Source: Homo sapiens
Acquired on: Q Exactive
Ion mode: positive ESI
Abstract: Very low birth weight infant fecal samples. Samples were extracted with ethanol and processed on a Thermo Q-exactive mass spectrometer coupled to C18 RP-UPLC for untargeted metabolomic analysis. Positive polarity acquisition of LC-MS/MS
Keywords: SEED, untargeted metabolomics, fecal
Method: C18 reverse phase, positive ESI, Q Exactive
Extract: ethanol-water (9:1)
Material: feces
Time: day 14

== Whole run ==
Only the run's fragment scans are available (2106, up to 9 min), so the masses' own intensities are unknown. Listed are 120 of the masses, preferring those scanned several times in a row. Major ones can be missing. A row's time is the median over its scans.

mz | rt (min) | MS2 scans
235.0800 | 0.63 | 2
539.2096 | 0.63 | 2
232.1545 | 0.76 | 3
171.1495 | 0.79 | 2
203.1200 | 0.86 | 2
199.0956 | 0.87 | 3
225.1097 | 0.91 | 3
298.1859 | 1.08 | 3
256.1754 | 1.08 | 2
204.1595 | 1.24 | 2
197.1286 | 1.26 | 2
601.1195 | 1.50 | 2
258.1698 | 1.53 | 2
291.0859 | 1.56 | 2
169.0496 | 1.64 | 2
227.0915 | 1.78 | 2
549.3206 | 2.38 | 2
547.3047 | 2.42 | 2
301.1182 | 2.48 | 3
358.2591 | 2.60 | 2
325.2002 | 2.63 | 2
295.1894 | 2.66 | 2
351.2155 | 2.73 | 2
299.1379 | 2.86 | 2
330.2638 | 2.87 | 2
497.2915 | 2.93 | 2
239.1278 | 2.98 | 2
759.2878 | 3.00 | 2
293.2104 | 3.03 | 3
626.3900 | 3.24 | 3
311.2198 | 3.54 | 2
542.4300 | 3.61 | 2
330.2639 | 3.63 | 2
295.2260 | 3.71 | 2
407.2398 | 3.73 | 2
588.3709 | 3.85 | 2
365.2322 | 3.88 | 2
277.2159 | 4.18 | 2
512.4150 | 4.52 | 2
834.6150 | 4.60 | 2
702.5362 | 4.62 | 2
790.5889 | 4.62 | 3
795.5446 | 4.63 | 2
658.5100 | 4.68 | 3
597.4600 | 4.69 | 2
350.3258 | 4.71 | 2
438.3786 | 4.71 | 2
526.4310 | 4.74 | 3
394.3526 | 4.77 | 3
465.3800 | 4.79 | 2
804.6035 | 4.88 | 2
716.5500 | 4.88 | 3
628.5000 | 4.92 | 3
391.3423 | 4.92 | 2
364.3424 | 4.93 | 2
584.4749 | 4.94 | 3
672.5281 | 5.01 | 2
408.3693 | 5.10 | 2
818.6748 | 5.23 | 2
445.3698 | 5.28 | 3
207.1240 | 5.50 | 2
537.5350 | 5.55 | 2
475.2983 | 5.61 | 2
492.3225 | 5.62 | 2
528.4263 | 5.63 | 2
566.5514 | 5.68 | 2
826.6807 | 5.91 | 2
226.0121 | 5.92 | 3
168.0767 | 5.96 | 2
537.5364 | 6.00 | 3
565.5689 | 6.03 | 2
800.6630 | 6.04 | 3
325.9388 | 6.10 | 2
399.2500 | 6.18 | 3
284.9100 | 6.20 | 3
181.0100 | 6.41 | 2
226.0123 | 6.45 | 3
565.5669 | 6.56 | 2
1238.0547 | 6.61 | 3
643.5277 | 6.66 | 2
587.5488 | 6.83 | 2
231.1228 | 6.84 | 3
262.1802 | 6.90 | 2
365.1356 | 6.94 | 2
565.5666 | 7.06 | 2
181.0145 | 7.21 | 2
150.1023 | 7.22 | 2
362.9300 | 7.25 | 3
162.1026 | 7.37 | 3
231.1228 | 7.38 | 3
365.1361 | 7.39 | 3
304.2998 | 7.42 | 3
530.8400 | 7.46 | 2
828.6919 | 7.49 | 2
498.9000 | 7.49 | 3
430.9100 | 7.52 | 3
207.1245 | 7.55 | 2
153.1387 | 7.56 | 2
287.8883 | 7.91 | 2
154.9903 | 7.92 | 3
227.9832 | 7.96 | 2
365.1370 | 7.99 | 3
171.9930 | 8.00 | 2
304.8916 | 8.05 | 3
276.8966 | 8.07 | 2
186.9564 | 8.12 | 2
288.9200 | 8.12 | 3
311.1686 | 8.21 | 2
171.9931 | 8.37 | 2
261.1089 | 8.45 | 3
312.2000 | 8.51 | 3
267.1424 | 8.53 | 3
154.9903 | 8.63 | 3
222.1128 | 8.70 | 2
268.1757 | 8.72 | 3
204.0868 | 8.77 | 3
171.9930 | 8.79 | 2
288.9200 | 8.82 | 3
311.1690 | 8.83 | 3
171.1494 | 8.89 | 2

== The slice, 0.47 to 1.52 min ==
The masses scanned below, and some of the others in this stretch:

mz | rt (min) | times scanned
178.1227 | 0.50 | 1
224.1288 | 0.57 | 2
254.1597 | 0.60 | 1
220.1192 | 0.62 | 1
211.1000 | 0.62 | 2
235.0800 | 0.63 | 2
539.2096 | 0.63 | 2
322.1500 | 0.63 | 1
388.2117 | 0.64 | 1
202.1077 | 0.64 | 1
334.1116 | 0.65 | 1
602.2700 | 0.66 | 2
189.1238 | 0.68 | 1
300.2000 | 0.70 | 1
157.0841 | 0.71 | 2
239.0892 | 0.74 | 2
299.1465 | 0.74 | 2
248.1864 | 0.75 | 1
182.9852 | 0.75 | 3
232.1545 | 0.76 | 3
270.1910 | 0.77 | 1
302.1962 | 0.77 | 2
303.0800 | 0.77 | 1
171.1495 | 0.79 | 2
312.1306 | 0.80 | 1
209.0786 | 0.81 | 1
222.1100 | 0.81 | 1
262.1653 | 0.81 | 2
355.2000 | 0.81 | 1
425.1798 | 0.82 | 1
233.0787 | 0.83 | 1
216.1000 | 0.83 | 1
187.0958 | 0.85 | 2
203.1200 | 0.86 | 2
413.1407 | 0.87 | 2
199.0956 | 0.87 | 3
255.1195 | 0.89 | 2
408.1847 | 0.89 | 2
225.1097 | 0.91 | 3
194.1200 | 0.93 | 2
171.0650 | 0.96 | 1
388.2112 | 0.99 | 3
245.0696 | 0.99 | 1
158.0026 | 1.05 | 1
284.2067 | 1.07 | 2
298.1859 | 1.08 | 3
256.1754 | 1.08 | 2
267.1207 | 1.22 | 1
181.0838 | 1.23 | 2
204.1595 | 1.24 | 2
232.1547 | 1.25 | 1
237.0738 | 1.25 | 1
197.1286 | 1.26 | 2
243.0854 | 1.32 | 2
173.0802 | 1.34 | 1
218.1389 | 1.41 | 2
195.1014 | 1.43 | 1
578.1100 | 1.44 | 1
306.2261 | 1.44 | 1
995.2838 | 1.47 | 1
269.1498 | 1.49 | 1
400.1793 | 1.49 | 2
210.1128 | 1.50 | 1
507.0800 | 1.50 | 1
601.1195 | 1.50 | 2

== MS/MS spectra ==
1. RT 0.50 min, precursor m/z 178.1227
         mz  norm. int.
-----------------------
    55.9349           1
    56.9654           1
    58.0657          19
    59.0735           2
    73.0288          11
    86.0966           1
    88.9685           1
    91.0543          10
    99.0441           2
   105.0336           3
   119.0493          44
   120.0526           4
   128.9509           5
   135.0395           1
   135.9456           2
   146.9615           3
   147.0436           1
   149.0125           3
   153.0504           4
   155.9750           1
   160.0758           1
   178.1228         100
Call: Likely formula C11H16NO ([M]+, ion C11H16NO+). Estimated probability 0.83.
Peaks:
58.0657 = C3H8N+
91.0543 = C7H7+
105.0336 = C7H5O+
119.0493 = C8H7O+
178.1228 = C11H16NO+ (precursor)
Candidates for C11H16NO [M]+, with the chance of each:
trimethyl(phenacyl)azanium, C[N+](C)(C)CC(=O)c1ccccc1 52%
something else 48%

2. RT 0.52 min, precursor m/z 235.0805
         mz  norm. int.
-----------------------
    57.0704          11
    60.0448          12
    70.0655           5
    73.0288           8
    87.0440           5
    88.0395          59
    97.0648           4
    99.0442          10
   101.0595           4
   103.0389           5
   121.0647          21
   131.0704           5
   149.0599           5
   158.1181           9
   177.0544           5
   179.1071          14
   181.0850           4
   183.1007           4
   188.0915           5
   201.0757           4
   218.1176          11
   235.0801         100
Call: Tentative composition C9H15O7+. A better scan would help confirm this.

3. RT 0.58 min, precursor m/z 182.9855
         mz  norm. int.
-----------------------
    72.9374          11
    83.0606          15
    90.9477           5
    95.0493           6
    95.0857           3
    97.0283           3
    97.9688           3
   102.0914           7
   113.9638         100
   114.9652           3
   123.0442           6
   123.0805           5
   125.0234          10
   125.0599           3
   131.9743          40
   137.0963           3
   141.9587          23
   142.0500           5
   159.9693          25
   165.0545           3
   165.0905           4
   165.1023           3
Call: Likely inorganic or metal-containing ion. Estimated probability 0.80.

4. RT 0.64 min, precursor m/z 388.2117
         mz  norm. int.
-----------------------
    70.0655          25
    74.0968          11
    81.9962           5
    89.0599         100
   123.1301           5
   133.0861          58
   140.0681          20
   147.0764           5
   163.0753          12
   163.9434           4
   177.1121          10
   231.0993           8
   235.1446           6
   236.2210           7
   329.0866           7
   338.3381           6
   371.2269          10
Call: Tentative composition C22H30NO5+. Estimated probability 0.64.
Peaks:
70.0655 = C4H8N+
74.0968 = C4H12N+
163.0753 = C10H11O2+

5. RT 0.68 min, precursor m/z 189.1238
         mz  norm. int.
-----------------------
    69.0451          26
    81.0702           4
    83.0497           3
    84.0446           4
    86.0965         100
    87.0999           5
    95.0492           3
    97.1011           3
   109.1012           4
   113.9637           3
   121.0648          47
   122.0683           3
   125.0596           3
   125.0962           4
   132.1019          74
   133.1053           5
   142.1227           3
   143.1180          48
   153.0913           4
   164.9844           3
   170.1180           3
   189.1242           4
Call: Likely formula C8H16N2O3 ([M+H]+, ion C8H17N2O3+). Estimated probability 0.98. Class: Carboxylic acids and derivatives.
Peaks:
69.0451 = C3H5N2+
81.0702 = C6H9+
84.0446 = C4H6NO+
86.0965 = C5H12N+
132.1019 = C6H14NO2+
143.1180 = C7H15N2O+
189.1242 = C8H17N2O3+ (precursor)
Candidates for C8H16N2O3 [M+H]+, with the chance of each:
Gly-Ile, CCC(C)C(NC(=O)CN)C(=O)O 15%
Gly-Leu, CC(C)CC(NC(=O)CN)C(=O)O 4%
something else 81%

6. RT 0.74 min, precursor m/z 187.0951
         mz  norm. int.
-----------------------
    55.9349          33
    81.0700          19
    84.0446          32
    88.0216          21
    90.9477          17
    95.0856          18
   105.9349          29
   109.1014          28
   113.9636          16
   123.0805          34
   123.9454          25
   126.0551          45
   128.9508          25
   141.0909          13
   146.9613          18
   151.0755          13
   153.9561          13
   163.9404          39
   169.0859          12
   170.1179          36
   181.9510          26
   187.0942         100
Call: Neutral losses: H2O to 169.0859, CH2O2 to 141.0909. Small ions: 109.1014 C8H13+, 95.0856 C7H11+, 81.0700 C6H9+.

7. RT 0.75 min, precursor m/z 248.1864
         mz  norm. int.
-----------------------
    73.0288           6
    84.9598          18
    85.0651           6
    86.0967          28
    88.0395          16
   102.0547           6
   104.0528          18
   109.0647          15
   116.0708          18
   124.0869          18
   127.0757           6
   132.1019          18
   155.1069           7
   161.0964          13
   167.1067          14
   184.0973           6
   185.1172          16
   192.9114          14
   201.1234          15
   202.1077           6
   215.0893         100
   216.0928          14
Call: Tentative composition C12H26NO4+. A better scan would help confirm this.

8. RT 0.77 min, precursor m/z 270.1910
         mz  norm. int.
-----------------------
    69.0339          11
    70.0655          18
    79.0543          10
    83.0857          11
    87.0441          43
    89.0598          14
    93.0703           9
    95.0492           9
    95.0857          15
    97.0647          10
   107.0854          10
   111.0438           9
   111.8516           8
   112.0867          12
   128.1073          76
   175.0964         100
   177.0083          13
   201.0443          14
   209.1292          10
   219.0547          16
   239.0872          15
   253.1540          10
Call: Tentative composition C11H28NO6+. Another ion of the same compound would help confirm this. Estimated probability 0.51.
Peaks:
69.0339 = C4H5O+
79.0543 = C6H7+
83.0857 = C6H11+
87.0441 = C4H7O2+
89.0598 = C4H9O2+
93.0703 = C7H9+
95.0492 = C6H7O+
95.0857 = C7H11+
97.0647 = C6H9O+
107.0854 = C8H11+
111.0438 = C6H7O2+
175.0964 = C8H15O4+

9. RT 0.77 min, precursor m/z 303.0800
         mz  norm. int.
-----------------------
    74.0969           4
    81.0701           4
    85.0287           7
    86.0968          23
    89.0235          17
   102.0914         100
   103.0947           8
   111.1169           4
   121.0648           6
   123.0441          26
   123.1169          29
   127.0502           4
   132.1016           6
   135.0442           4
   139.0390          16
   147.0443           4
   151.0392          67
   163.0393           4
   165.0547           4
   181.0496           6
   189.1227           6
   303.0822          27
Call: Candidate ion formulas, none certain: C15H15N2O3S+, score 0.62. Top candidate: [M+H]+ of C15H14N2O3S. If C15H15N2O3S+: assigned ions: 165.0547 C9H9O3+, 163.0393 C9H7O3+, 151.0392 C8H7O3+, 147.0443 C9H7O2+, 139.0390 C7H7O3+, 135.0442 C8H7O2+, 127.0502 C5H7N2O2+, 123.0441 C7H7O2+, 121.0648 C8H9O+, 89.0235 C3H5O3+, 85.0287 C4H5O2+, 81.0701 C6H9+.

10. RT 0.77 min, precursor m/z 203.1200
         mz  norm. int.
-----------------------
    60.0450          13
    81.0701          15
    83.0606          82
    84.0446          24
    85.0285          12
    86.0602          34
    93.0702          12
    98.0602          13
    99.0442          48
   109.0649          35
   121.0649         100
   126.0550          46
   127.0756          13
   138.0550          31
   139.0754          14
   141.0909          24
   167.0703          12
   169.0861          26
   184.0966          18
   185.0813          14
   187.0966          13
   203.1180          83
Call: Likely formula C12H14N2O ([M+H]+, ion C12H15N2O+). Estimated probability 0.83.
Peaks:
60.0450 = C2H6NO+
81.0701 = C6H9+
83.0606 = C4H7N2+
84.0446 = C4H6NO+
86.0602 = C4H8NO+
93.0702 = C7H9+
98.0602 = C5H8NO+
109.0649 = C7H9O+
121.0649 = C8H9O+
203.1180 = C12H15N2O+ (precursor)

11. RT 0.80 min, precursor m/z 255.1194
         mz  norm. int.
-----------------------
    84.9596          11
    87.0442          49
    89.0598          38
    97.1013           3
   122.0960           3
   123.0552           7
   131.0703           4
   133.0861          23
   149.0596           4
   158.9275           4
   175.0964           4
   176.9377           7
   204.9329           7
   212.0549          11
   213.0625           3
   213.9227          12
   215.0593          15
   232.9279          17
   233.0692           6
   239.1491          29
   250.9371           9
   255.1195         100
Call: Tentative composition C11H20NaO5+. A better scan would help confirm this.

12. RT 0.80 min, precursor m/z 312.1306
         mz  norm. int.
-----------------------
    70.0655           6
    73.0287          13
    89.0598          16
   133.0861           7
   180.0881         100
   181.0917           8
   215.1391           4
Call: Tentatively N2,N2-Dimethylguanosine, CN(C)c1nc2c(ncn2C2OC(CO)C(O)C2O)c(=O)[nH]1 or a related isomer (C12H17N5O5, [M+H]+). Estimated probability 0.54. Class: Purine nucleosides.
Peaks:
70.0655 = C4H8N+
73.0287 = C3H5O2+
89.0598 = C4H9O2+
133.0861 = C6H13O3+
180.0881 = C7H10N5O+
Candidates for C12H17N5O5 [M+H]+, with the chance of each:
N2,N2-Dimethylguanosine, CN(C)c1nc2c(ncn2C2OC(CO)C(O)C2O)c(=O)[nH]1 18%
OCCNc1ncnc2c1ncn2C1OC(CO)C(O)C1O 3%
something else 79%

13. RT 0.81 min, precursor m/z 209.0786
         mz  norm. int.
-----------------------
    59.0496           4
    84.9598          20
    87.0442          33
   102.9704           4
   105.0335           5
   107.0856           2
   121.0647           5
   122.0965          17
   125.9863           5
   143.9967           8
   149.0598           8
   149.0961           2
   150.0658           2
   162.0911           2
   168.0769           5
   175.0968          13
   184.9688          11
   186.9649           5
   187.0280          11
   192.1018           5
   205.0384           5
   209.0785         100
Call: The ion is C9H14NaO4+. Another ion of the same compound would help confirm this.

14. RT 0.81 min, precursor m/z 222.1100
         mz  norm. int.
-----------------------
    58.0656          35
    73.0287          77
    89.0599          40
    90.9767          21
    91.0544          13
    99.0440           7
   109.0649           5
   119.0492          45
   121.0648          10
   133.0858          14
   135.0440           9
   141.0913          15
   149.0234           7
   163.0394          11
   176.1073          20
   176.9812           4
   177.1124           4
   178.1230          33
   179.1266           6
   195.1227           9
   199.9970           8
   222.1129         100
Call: Likely formula C12H15NO3 ([M+H]+, ion C12H16NO3+). Estimated probability 0.85.
Peaks:
58.0656 = C3H8N+
73.0287 = C3H5O2+
91.0544 = C7H7+
99.0440 = C5H7O2+
109.0649 = C7H9O+
119.0492 = C8H7O+
121.0648 = C8H9O+
135.0440 = C8H7O2+
141.0913 = C8H13O2+
149.0234 = C8H5O3+
163.0394 = C9H7O3+
176.1073 = C11H14NO+
178.1230 = C11H16NO+
222.1129 = C12H16NO3+ (precursor)

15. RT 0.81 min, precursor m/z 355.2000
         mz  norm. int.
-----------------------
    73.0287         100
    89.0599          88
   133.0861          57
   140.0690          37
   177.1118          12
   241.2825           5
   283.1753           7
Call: Small ions: 89.0599 C4H9O2+, 73.0287 C3H5O2+. Commonly read as 89.0599 (polyethylene glycol unit), though other structures fit.

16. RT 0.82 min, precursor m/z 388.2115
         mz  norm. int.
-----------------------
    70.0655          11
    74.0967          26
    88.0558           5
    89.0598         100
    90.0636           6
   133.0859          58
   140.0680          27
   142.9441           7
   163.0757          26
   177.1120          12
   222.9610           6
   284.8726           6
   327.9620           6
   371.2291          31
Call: Tentative composition C22H30NO5+. A better scan would help confirm this. Estimated probability 0.76.
Peaks:
70.0655 = C4H8N+
74.0967 = C4H12N+
163.0757 = C10H11O2+

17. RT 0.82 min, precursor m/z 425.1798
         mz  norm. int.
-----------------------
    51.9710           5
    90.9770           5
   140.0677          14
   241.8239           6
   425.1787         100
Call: Tentative composition C19H30NaO9+. Another ion of the same compound would help confirm this.

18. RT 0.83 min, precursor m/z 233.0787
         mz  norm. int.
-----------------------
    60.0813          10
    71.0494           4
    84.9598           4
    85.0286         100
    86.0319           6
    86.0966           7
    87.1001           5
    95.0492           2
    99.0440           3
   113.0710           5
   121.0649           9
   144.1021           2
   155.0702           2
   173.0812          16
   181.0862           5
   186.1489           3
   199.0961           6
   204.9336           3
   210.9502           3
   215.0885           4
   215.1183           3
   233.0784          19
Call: Tentative composition C11H14NaO4+. A better scan would help confirm this. Estimated probability 0.83.
Peaks:
85.0286 = C4H5O2+
121.0649 = C8H9O+
173.0812 = C8H13O4+
181.0862 = C10H13O3+
233.0784 = C11H14NaO4+ (precursor)

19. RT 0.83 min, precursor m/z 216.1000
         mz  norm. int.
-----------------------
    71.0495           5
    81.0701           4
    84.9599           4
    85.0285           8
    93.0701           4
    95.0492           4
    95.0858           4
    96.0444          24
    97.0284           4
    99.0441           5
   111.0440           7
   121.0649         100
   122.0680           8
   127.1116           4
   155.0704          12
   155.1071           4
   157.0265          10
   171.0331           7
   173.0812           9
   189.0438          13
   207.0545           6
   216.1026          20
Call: Likely formula C11H15NO2 ([M+Na]+, ion C11H15NNaO2+). Another ion of the same compound would help confirm this. Estimated probability 0.80.
Peaks:
71.0495 = C4H7O+
85.0285 = C4H5O2+
93.0701 = C7H9+
96.0444 = C5H6NO+
97.0284 = C5H5O2+
99.0441 = C5H7O2+
111.0440 = C6H7O2+
121.0649 = C8H9O+
155.0704 = C9H10NNa+•
157.0265 = C8H6NaO2+

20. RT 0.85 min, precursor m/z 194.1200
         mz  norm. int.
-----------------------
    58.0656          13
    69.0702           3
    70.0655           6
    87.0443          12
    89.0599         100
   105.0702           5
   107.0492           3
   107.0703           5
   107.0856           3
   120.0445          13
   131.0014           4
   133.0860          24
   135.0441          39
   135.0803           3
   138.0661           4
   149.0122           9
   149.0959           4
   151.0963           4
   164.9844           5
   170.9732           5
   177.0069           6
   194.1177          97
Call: Likely formula C11H15NO2 ([M+H]+, ion C11H16NO2+). Estimated probability 0.84.
Peaks:
58.0656 = C3H8N+
70.0655 = C4H8N+
87.0443 = C4H7O2+
105.0702 = C8H9+
120.0445 = C7H6NO+
135.0441 = C8H7O2+
194.1177 = C11H16NO2+ (precursor)

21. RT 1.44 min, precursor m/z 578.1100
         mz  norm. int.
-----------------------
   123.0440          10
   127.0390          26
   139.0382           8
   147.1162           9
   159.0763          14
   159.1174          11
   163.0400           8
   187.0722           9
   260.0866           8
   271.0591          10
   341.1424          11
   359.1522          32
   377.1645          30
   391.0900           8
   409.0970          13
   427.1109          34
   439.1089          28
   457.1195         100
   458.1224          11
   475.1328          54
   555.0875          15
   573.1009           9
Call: Small ions: 159.1174 C12H15+, 159.0763 C6H11N2O3+, 147.1162 C11H15+.

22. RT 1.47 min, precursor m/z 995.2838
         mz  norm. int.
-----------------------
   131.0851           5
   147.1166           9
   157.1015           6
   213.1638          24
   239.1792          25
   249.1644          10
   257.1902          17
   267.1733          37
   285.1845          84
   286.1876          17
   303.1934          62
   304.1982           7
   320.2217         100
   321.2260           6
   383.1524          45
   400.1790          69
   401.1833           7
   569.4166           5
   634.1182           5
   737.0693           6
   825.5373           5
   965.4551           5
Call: Small ions: 157.1015 C12H13+, 147.1166 C11H15+, 131.0851 C10H11+.

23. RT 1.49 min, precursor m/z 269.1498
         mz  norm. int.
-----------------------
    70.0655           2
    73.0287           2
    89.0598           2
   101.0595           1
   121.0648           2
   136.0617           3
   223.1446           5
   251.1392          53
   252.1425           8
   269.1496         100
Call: Tentative composition C13H21N2O4+. Estimated probability 0.78.
Peaks:
70.0655 = C4H8N+
121.0648 = C8H9O+
223.1446 = C12H19N2O2+
251.1392 = C13H19N2O3+
269.1496 = C13H21N2O4+ (precursor)
Candidates for C13H20N2O4 [M+H]+, with the chance of each:
CC12CNCC(C)(CN(C(=O)CCC(=O)O)C1)C2=O 12%
something else 88%

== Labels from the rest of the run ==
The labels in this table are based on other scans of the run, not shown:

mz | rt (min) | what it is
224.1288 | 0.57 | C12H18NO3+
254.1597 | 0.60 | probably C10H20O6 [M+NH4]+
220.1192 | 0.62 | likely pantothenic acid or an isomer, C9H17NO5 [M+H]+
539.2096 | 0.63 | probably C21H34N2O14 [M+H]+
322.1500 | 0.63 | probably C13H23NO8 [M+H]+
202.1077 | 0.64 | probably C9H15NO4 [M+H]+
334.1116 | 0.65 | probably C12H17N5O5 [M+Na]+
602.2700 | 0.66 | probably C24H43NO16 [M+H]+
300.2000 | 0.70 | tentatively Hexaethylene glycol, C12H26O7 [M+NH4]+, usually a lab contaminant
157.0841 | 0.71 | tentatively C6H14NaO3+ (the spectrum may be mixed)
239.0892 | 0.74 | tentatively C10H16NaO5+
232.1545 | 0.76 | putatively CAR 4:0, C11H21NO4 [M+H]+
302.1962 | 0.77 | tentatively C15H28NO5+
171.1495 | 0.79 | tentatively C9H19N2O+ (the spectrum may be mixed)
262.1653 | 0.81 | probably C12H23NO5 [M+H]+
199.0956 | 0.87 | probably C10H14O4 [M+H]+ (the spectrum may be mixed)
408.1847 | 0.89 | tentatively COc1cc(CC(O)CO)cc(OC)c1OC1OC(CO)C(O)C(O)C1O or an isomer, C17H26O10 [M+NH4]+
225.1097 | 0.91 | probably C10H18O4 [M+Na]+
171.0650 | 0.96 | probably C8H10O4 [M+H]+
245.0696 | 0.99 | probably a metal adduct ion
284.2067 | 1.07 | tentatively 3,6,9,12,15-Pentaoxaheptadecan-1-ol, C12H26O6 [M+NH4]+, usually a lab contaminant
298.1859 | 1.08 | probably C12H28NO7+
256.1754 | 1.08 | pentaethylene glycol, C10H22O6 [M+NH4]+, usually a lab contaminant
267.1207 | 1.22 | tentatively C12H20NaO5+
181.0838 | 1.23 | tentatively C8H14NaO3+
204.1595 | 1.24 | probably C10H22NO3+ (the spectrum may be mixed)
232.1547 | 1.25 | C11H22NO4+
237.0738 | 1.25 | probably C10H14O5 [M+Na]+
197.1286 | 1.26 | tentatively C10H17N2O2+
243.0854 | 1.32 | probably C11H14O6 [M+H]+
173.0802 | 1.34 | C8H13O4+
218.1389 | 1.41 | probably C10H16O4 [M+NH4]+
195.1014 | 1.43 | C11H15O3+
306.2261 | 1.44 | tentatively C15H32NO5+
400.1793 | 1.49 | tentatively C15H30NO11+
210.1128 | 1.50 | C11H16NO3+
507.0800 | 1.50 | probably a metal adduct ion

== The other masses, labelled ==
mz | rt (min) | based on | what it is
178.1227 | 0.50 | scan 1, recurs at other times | probably C11H16NO [M]+ (perhaps background, or a peak's tail)
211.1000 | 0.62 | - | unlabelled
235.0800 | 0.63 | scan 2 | tentatively C9H15O7+
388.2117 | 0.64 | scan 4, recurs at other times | tentatively C22H30NO5+ (perhaps background, or a peak's tail)
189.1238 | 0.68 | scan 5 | probably C8H16N2O3 [M+H]+
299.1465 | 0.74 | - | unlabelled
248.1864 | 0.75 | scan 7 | tentatively C12H26NO4+
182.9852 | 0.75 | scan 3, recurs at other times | probably an inorganic or metal-containing ion (perhaps background, or a peak's tail)
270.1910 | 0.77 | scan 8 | tentatively C11H28NO6+
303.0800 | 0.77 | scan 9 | unlabelled
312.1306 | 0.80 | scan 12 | tentatively N2,N2-Dimethylguanosine or an isomer, C12H17N5O5 [M+H]+
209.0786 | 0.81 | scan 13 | probably C9H14NaO4+
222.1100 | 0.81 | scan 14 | probably C12H15NO3 [M+H]+
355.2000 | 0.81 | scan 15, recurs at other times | unlabelled (perhaps background, or a peak's tail)
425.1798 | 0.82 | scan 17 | tentatively C19H30NaO9+
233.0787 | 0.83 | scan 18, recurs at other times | tentatively C11H14NaO4+ (perhaps background, or a peak's tail)
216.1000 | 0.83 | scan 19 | probably C11H15NO2 [M+Na]+
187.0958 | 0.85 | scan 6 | unlabelled
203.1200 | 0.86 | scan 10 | probably C12H14N2O [M+H]+
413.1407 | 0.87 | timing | probably [M+Na]+ of the molecule that gives 408.1847 (tentatively COc1cc(CC(O)CO)cc(OC)c1OC1OC(CO)C(O)C(O)C1O or an isomer)
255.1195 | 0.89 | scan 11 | tentatively C11H20NaO5+
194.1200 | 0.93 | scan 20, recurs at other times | probably C11H15NO2 [M+H]+ (perhaps background, or a peak's tail)
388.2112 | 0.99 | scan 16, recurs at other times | tentatively C22H30NO5+ (perhaps background, or a peak's tail)
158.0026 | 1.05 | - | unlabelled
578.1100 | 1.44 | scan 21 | unlabelled
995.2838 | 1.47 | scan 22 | unlabelled
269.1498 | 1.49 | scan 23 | tentatively C13H21N2O4+
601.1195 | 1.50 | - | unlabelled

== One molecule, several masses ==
- At 0.89 min, 2 masses probably come from one molecule, tentatively COc1cc(CC(O)CO)cc(OC)c1OC1OC(CO)C(O)C(O)C1O or an isomer (C17H26O10): 408.1847 [M+NH4]+ and 413.1407 [M+Na]+.